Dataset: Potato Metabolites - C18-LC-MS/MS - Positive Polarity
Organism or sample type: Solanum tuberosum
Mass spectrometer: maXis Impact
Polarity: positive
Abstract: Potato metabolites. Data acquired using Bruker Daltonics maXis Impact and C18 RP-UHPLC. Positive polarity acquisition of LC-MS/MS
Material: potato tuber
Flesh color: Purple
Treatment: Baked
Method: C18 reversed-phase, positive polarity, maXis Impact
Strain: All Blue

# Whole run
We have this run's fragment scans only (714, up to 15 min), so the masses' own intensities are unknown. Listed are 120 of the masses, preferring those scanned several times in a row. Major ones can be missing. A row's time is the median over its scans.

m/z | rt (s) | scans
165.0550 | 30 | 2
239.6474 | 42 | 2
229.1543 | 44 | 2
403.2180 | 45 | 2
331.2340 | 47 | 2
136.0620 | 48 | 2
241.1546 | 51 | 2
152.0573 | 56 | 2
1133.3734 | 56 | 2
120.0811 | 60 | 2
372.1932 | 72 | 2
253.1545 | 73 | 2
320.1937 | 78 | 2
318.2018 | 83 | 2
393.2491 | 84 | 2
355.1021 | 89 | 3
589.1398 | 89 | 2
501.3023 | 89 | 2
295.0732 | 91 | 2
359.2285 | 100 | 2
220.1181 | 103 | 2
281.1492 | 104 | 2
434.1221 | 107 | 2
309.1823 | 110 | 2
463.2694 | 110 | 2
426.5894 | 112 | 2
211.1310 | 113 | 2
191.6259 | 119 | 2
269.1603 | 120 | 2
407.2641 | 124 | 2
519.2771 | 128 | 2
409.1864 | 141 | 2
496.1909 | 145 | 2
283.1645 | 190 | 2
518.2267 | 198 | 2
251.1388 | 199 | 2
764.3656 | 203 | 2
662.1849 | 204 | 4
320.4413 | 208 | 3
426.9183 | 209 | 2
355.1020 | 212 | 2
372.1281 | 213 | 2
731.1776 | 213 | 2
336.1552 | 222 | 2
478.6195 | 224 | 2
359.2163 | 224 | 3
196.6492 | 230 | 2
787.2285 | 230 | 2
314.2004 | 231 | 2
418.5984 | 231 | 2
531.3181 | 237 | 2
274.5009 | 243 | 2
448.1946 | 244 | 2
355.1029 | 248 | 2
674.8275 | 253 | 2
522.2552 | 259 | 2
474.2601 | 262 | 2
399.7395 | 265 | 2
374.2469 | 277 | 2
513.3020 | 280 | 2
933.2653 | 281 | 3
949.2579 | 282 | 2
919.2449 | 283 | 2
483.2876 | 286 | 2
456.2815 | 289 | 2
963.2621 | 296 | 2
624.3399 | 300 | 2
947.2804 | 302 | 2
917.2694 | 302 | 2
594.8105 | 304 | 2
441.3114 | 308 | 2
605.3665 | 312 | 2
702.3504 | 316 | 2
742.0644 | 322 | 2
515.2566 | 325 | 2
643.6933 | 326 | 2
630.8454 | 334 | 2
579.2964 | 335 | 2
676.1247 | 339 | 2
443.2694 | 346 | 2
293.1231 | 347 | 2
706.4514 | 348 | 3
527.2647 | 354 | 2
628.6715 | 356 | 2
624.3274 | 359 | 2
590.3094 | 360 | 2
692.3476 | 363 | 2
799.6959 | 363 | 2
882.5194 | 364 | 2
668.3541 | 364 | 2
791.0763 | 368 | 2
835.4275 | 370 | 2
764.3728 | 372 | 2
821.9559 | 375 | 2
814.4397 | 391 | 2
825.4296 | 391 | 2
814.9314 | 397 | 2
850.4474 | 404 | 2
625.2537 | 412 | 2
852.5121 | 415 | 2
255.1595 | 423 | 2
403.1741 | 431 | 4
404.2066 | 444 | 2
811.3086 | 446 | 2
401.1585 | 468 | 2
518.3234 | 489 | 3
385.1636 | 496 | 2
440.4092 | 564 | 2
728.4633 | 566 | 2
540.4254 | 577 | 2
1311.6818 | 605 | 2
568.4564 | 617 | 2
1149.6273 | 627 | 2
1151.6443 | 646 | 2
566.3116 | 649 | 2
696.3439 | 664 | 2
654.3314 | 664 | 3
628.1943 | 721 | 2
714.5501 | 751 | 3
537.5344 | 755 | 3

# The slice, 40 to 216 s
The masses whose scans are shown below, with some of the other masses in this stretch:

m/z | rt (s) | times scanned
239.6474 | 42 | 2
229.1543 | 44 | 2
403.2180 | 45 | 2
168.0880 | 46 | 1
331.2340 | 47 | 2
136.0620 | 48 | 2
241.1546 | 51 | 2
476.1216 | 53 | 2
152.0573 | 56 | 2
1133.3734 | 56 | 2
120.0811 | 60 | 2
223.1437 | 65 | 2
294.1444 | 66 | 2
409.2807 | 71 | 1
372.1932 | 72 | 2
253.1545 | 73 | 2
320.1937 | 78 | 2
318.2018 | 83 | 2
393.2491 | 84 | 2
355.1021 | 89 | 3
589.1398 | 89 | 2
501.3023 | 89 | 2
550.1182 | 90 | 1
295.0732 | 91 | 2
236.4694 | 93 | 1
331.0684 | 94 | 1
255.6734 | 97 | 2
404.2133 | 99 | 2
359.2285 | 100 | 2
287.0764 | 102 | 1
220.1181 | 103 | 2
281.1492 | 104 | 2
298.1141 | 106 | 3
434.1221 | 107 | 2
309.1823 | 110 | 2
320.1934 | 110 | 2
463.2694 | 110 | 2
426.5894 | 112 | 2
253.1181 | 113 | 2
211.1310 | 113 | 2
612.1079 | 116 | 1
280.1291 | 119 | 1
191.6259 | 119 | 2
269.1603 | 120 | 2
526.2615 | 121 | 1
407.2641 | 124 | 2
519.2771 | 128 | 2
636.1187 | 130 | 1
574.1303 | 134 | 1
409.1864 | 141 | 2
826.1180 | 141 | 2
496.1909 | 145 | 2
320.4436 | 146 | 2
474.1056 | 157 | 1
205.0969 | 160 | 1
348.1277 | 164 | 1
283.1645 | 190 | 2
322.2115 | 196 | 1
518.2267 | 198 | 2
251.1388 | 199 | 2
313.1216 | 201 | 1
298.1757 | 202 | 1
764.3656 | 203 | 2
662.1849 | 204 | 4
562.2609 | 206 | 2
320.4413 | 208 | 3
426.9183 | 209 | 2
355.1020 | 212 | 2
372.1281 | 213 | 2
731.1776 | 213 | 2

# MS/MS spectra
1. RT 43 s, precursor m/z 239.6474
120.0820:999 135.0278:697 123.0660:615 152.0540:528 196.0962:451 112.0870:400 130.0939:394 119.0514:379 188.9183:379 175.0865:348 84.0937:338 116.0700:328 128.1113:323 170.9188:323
No formula scored well. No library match.

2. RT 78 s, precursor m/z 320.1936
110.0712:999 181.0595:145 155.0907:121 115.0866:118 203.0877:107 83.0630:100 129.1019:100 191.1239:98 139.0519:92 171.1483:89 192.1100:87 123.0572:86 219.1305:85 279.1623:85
Small ions: 115.0866 C5H11N2O+. No formula scored well. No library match.

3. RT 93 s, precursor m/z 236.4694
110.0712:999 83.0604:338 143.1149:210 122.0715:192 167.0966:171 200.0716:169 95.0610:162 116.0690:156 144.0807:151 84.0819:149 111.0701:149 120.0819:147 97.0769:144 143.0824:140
No formula scored well. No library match.

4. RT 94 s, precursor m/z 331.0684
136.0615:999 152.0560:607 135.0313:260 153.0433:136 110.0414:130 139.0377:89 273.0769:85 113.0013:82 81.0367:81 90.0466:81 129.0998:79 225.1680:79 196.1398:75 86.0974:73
Tentative composition C17H12N2NaO4+.

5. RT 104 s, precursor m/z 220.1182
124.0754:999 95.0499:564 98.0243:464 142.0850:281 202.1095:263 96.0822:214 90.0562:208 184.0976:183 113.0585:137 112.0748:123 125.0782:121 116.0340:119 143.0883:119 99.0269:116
Likely pantothenic acid, CC(C)(CO)C(O)C(=O)NCCC(=O)O (C9H17NO5, [M+H]+). This scan alone may not settle the call. (p = 0.74).
Assigned peaks:
95.0499 = C6H7O+
98.0243 = C4H4NO2+
112.0748 = C6H10NO+
116.0340 = C4H6NO3+
124.0754 = C7H10NO+
184.0976 = C9H14NO3+ (loss of 2 H2O)
Candidates for C9H17NO5 [M+H]+, with the chance of each:
pantothenic acid, CC(C)(CO)C(O)C(=O)NCCC(=O)O (74%)
3-[(2,4-dihydroxy-4-methylpentanoyl)amino]propanoic acid, CC(C)(O)CC(O)C(=O)NCCC(=O)O (7%)
3-[(2,5-dihydroxy-4-methylpentanoyl)amino]propanoic acid, CC(CO)CC(O)C(=O)NCCC(=O)O (3%)
something else (16%)

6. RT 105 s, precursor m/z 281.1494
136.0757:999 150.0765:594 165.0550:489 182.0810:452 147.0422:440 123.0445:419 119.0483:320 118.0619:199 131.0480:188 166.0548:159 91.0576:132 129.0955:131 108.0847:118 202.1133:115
Likely formula C14H20N2O4 ([M+H]+, ion C14H21N2O4+). (p = 0.89).
Assigned peaks:
119.0483 = C8H7O+
123.0445 = C7H7O2+
136.0757 = C8H10NO+
150.0765 = C5H12NO4+
165.0550 = C9H9O3+
182.0810 = C9H12NO3+ (loss of C5H9NO)
Candidates for C14H20N2O4 [M+H]+, with the chance of each:
2-(5-aminopentanoylamino)-3-(4-hydroxyphenyl)propanoic acid, NCCCCC(=O)NC(Cc1ccc(O)cc1)C(=O)O (20%)
2-(4-aminopentanoylamino)-3-(4-hydroxyphenyl)propanoic acid, CC(N)CCC(=O)NC(Cc1ccc(O)cc1)C(=O)O (6%)
2-(butylcarbamoylamino)-3-(4-hydroxyphenyl)propanoic acid, CCCCNC(=O)NC(Cc1ccc(O)cc1)C(=O)O (4%)
2-(3-aminopentanoylamino)-3-(4-hydroxyphenyl)propanoic acid, CCC(N)CC(=O)NC(Cc1ccc(O)cc1)C(=O)O (4%)
CC(C)(N)CC(=O)NC(Cc1ccc(O)cc1)C(=O)O (3%)
something else (63%)

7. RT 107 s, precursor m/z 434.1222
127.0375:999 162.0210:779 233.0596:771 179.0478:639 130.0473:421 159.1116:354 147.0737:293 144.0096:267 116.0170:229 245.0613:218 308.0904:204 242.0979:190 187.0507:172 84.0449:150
Tentative composition C16H24N3O9S+. (p = 0.53). Likely class: Carboxylic acids and derivatives.
Assigned peaks:
84.0449 = C4H6NO+
116.0170 = C4H6NOS+
127.0375 = C4H5N3O2+•
179.0478 = C5H11N2O3S+
187.0507 = C10H7N2O2+
242.0979 = C6H16N3O7+
245.0613 = C5H13N2O9+
308.0904 = C10H18N3O6S+

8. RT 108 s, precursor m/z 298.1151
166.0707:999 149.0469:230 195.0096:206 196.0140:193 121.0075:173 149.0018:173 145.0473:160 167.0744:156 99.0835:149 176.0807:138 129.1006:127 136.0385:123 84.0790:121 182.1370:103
Tentative composition C11H16N5O5+. (p = 0.69). Likely class: Purine nucleosides.
Assigned peaks:
136.0385 = C7H6NO2+
149.0469 = C8H7NO2+•
166.0707 = C5H12NO5+
176.0807 = C9H10N3O+

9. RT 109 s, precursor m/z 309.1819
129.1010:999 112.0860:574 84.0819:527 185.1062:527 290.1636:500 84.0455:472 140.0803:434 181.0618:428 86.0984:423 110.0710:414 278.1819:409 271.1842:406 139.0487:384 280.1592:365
Small ions: 84.0455 C4H6NO+. No formula scored well. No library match.

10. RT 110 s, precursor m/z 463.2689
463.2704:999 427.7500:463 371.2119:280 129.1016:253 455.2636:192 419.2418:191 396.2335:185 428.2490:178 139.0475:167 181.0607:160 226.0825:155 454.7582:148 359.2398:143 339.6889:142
No formula scored well. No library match.

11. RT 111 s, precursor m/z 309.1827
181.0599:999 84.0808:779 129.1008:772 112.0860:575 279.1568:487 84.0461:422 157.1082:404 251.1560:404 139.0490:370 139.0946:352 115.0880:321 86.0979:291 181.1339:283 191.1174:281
Small ions: 84.0808 C5H10N+. No formula scored well. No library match.

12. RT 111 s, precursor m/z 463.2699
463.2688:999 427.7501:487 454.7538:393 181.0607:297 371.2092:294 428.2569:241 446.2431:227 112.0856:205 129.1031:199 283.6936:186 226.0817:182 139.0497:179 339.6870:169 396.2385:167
Precursor loses NH3 to 446.2431. Small ions: 139.0497 C6H7N2O2+. No formula scored well. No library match.

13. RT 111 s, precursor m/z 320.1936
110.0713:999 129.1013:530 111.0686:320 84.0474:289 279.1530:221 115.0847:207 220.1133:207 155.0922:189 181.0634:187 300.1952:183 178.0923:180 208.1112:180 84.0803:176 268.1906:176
Small ions: 155.0922 C6H11N4O+, 84.0803 C5H10N+. No formula scored well. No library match.

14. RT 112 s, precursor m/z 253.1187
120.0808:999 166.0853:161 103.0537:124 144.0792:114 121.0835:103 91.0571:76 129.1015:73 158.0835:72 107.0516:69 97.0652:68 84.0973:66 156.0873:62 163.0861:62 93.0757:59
Likely formula C12H16N2O4 ([M+H]+, ion C12H17N2O4+). (p = 0.80).
Assigned peaks:
97.0652 = C6H9O+
103.0537 = C8H7+
163.0861 = C9H11N2O+ (loss of C3H6O3)
166.0853 = C9H12NO2+ (loss of C3H5NO2)

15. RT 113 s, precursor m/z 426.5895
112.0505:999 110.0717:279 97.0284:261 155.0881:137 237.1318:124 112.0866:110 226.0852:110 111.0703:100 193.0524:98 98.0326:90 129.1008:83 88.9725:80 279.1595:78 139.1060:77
No formula scored well. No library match.

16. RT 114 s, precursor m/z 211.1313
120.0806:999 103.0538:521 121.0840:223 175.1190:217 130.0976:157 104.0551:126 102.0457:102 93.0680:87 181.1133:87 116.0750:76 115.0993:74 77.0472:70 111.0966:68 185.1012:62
No formula scored well. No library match.

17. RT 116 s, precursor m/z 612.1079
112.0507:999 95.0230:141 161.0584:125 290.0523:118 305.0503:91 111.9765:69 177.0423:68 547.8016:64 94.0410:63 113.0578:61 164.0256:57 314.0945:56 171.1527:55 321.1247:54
Tentative composition C19H28N5O14P2+. (p = 0.64).
Assigned peaks:
95.0230 = C4H3N2O+
112.0507 = C4H6N3O+
177.0423 = C5H10N2O3P+
Candidates for C19H27N5O14P2 [M+H]+, with the chance of each:
Cc1cn(C2CC(O)C(COP(=O)(O)OC3CC(n4ccc(N)nc4=O)OC3COP(=O)(O)O)O2)c(=O)[nH]c1=O (6%)
Cc1cn(C2CC(O)C(COP(=O)(O)OP(=O)(O)OCC3OC(n4ccc(N)nc4=O)CC3O)O2)c(=O)[nH]c1=O (6%)
something else (88%)

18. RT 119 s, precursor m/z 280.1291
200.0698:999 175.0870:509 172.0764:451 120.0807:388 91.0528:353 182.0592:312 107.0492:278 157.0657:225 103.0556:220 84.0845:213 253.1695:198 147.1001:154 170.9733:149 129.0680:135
[M+H]+ of C13H17N3O4; a weak lead is asparaginyl-phenylalanine, NC(=O)CC(N)C(=O)NC(Cc1ccccc1)C(=O)O or something close to it. (p = 0.58).
Assigned peaks:
107.0492 = C7H7O+
157.0657 = C11H9O+
172.0764 = C11H10NO+
175.0870 = C10H11N2O+
182.0592 = C12H8NO+
200.0698 = C12H10NO2+
Candidates for C13H17N3O4 [M+H]+, with the chance of each:
asparaginyl-phenylalanine, NC(=O)CC(N)C(=O)NC(Cc1ccccc1)C(=O)O (29%)
Phe-Asn, NC(=O)CC(NC(=O)C(N)Cc1ccccc1)C(=O)O (6%)
something else (65%)

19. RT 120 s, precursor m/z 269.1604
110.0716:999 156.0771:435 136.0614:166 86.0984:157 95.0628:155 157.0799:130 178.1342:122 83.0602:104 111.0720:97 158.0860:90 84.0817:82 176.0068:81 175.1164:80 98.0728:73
Likely formula C12H20N4O3 ([M+H]+, ion C12H21N4O3+). (p = 0.83).
Assigned peaks:
83.0602 = C4H7N2+
84.0817 = C5H10N+
110.0716 = C5H8N3+
156.0771 = C6H10N3O2+
178.1342 = C10H16N3+ (loss of C2H5NO3)

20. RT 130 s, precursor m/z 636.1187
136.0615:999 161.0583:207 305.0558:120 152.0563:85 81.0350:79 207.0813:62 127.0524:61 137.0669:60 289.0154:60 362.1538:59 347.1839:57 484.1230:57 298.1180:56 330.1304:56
Tentative composition C20H28N7O13P2+. (p = 0.56).
Assigned peaks:
127.0524 = C3H12O3P+
Candidates for C20H27N7O13P2 [M+H]+, with the chance of each:
Cc1cn(C2CC(O)C(COP(=O)(O)OC3CC(n4cnc5c(N)ncnc54)OC3COP(=O)(O)O)O2)c(=O)[nH]c1=O (32%)
something else (68%)

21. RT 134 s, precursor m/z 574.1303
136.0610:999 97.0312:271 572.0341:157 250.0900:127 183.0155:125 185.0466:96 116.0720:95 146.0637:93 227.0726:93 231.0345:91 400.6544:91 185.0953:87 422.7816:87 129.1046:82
Tentative composition C19H25N7O12P+. (p = 0.72).
Candidates for C19H24N7O12P [M+H]+, with the chance of each:
Nc1ncnc2c1ncn2C1OC(CO)C(OP(=O)(O)OCC2OC(n3ccc(=O)[nH]c3=O)C(O)C2O)C1O (19%)
Nc1ncnc2c1ncn2C1OC(COP(=O)(O)OC2C(O)C(CO)OC2n2ccc(O)nc2=O)C(O)C1O (14%)
Uridylyladenosine, Nc1ncnc2c1ncn2C1OC(COP(=O)(O)OC2C(CO)OC(n3ccc(=O)[nH]c3=O)C2O)C(O)C1O (13%)
Nc1ncnc2c1ncn2C1OC(COCC2OC(n3ccc(=O)[nH]c3=O)C(O)C2O)C(O)C1OP(=O)(O)O (4%)
Nc1ncnc2c1ncn2C1OC(CC(OP(=O)(O)O)C2OC(n3ccc(=O)[nH]c3=O)C(O)C2O)C(O)C1O (4%)
something else (46%)

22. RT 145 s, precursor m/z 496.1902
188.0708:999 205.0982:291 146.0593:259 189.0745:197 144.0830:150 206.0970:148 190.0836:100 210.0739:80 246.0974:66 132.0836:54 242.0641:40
Likely formula C22H29N3O10 ([M+H]+, ion C22H30N3O10+). (p = 0.82).
Assigned peaks:
146.0593 = C9H8NO+
188.0708 = C11H10NO2+
205.0982 = C11H13N2O2+
206.0970 = C15H12N+
246.0974 = C10H16NO6+

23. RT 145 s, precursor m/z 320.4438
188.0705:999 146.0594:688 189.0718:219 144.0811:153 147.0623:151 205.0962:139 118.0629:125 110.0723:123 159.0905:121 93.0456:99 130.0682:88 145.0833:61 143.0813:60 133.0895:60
No formula scored well. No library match.

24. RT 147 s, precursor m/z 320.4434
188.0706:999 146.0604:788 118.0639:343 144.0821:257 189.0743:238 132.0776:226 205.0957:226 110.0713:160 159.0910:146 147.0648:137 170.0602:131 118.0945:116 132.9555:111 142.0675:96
No formula scored well. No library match.

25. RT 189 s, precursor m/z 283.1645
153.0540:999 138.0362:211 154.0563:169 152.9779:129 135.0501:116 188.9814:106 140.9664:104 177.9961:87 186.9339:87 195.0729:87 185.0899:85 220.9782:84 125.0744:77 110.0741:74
Likely formula C14H22N2O4 ([M+H]+, ion C14H23N2O4+). (p = 0.75).
Assigned peaks:
153.0540 = C8H9O3+

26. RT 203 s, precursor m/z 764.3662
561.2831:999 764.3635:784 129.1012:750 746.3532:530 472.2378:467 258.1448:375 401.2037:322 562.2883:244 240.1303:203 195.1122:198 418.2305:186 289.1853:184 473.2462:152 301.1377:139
[M+H]+ of C31H53N7O15; a weak lead is CC(=O)NC1C(O)OC(CO)C(O)C1OC(C)C(=O)NC(C)C(=O)NC(CCC(=O)NC(CCCCN)C(=O)NC(C)C(=O)NC(C)C(=O)O)C(=O)O or something close to it. (p = 0.60).
Assigned peaks:
195.1122 = C10H15N2O2+
240.1303 = C6H18N5O5+
746.3532 = C31H52N7O14+ (loss of H2O)
764.3635 = C31H54N7O15+ precursor

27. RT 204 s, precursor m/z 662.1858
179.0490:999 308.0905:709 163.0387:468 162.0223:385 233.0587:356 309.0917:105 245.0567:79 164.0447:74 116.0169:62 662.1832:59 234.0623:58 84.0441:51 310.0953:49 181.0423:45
Likely formula C26H35N3O15S ([M+H]+, ion C26H36N3O15S+). (p = 0.89).
Assigned peaks:
84.0441 = C4H6NO+
116.0169 = C4H6NOS+
162.0223 = C5H8NO3S+
163.0387 = C9H7O3+
181.0423 = C8H9N2OS+
245.0567 = C12H9N2O4+
662.1832 = C26H36N3O15S+ precursor

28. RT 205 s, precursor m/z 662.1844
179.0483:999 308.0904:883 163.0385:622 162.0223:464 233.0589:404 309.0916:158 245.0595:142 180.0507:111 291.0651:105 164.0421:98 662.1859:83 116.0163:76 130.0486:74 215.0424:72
Likely formula C26H35N3O15S ([M+H]+, ion C26H36N3O15S+). (p = 0.89).
Assigned peaks:
116.0163 = C4H6NOS+
162.0223 = C5H8NO3S+
163.0385 = C9H7O3+
662.1859 = C26H36N3O15S+ precursor

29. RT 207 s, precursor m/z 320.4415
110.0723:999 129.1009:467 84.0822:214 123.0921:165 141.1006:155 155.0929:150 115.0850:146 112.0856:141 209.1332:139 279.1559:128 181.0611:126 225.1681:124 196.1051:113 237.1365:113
No formula scored well. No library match.

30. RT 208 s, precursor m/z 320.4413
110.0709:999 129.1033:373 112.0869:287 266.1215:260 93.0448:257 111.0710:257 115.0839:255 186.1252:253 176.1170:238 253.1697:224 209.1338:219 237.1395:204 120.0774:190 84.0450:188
Small ions: 110.0709 C5H8N3+, 93.0448 C5H5N2+, 84.0450 C4H6NO+. No formula scored well. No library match.

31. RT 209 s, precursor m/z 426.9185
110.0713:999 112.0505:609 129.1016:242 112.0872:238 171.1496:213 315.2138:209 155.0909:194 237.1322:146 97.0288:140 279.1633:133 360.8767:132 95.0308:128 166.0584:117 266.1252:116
Small ions: 171.1496 C9H19N2O+, 97.0288 C5H5O2+. No formula scored well. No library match.

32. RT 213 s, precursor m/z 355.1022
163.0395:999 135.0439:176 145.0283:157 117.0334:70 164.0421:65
Neutral formula C16H18O9 ([M+H]+); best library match Chlorogenic Acid, SMILES C1(O)C(O)CC(O)(C(=O)O)CC1OC(=O)C=Cc1ccc(O)c(O)c1. Ambiguous: Cryptochlorogenic acid (O=C(C=Cc1ccc(O)c(O)c1)OC1C(O)CC(O)(C(=O)O)CC1O) fits too.
Assigned peaks:
117.0334 = C8H5O+
135.0439 = C8H7O2+
145.0283 = C9H5O2+
163.0395 = C9H7O3+

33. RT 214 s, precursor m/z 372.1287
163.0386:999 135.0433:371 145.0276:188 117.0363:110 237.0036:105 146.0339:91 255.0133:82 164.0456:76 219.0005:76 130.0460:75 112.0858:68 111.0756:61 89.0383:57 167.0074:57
Appears at about the same time as scan 32, and the two masses fit one molecule, C16H18O9, as [M+H]+ there and [M+NH4]+ here. So this ion is probably C16H22NO9+.
Assigned peaks:
89.0383 = C7H5+
135.0433 = C8H7O2+
145.0276 = C9H5O2+
163.0386 = C9H7O3+
255.0133 = C10H7O8+
Candidates for C16H18O9 [M+NH4]+, with the chance of each:
Chlorogenic Acid, O=C(C=Cc1ccc(O)c(O)c1)OC1CC(O)(C(=O)O)CC(O)C1O (11%)
O=C(C=Cc1ccc(O)c(O)c1)OC1CC(O)CC(O)(C(=O)O)C1O (7%)
O=COC1(O)CC(O)C(O)C(OC(=O)C=Cc2ccc(O)c(O)c2)C1 (5%)
something else (77%)

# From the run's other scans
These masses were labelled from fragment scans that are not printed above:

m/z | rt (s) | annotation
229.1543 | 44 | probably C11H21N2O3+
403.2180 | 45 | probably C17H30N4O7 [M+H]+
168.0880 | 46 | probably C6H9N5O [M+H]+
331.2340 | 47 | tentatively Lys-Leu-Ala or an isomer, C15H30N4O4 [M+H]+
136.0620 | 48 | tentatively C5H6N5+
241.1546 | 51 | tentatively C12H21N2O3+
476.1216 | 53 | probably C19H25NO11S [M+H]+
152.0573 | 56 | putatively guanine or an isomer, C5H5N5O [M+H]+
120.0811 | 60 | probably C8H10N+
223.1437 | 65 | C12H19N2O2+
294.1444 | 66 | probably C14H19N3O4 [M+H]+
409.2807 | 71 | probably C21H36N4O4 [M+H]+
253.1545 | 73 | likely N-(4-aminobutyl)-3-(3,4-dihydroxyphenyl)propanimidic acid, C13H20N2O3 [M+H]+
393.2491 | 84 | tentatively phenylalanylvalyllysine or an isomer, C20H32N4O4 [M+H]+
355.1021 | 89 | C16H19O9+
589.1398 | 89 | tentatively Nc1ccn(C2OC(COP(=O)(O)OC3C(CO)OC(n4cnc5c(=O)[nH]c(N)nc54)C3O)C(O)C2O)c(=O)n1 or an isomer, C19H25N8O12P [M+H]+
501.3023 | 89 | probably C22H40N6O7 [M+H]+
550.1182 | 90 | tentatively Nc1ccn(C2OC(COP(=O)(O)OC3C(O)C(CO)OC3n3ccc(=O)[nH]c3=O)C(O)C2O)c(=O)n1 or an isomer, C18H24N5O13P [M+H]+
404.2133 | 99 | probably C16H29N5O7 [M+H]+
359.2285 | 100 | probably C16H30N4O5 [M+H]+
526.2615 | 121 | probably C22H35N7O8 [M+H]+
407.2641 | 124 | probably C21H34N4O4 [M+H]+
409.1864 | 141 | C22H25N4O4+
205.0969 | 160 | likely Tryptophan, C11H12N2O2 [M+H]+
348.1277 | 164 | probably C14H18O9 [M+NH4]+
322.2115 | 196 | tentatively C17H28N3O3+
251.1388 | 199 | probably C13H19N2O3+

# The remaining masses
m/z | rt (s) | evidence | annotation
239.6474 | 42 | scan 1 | unknown
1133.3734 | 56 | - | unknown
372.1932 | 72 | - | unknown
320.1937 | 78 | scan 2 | unknown
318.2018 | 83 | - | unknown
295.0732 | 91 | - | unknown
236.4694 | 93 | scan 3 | unknown
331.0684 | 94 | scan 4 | tentatively C17H12N2NaO4+
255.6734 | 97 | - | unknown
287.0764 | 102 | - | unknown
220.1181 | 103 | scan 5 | likely pantothenic acid, C9H17NO5 [M+H]+
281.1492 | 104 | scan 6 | probably C14H20N2O4 [M+H]+
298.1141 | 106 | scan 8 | tentatively C11H16N5O5+
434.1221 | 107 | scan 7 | tentatively C16H24N3O9S+
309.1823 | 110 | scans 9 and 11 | unknown
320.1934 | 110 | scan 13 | unknown
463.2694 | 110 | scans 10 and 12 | unknown
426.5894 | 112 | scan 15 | unknown
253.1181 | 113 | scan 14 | probably C12H16N2O4 [M+H]+
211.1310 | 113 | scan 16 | unknown
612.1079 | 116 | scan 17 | tentatively C19H28N5O14P2+
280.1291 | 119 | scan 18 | tentatively asparaginyl-phenylalanine or an isomer, C13H17N3O4 [M+H]+
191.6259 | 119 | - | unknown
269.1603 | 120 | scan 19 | probably C12H20N4O3 [M+H]+
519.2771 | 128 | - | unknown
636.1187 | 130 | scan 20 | tentatively C20H28N7O13P2+
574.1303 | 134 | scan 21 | tentatively C19H25N7O12P+
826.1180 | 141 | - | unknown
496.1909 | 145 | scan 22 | probably C22H29N3O10 [M+H]+
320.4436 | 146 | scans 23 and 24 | unknown
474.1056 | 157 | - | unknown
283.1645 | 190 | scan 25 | probably C14H22N2O4 [M+H]+
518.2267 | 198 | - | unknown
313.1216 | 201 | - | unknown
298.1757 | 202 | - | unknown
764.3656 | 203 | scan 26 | tentatively CC(=O)NC1C(O)OC(CO)C(O)C1OC(C)C(=O)NC(C)C(=O)NC(CCC(=O)NC(CCCCN)C(=O)NC(C)C(=O)NC(C)C(=O)O)C(=O)O or an isomer, C31H53N7O15 [M+H]+
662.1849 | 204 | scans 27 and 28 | probably C26H35N3O15S [M+H]+
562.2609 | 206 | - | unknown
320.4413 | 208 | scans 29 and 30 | unknown
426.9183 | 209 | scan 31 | unknown
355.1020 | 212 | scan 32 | putatively Chlorogenic Acid or an isomer, C16H18O9 [M+H]+
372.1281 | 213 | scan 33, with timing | probably [M+NH4]+ of the molecule that gives 355.1020 (putatively Chlorogenic Acid or an isomer)
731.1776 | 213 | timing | probably [2M+Na]+ of the molecule that gives 355.1020 (putatively Chlorogenic Acid or an isomer)

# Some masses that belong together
- At 212 s, 3 masses probably come from one molecule, putatively Chlorogenic Acid or an isomer (C16H18O9): 355.1020 [M+H]+, 372.1281 [M+NH4]+ and 731.1776 [2M+Na]+.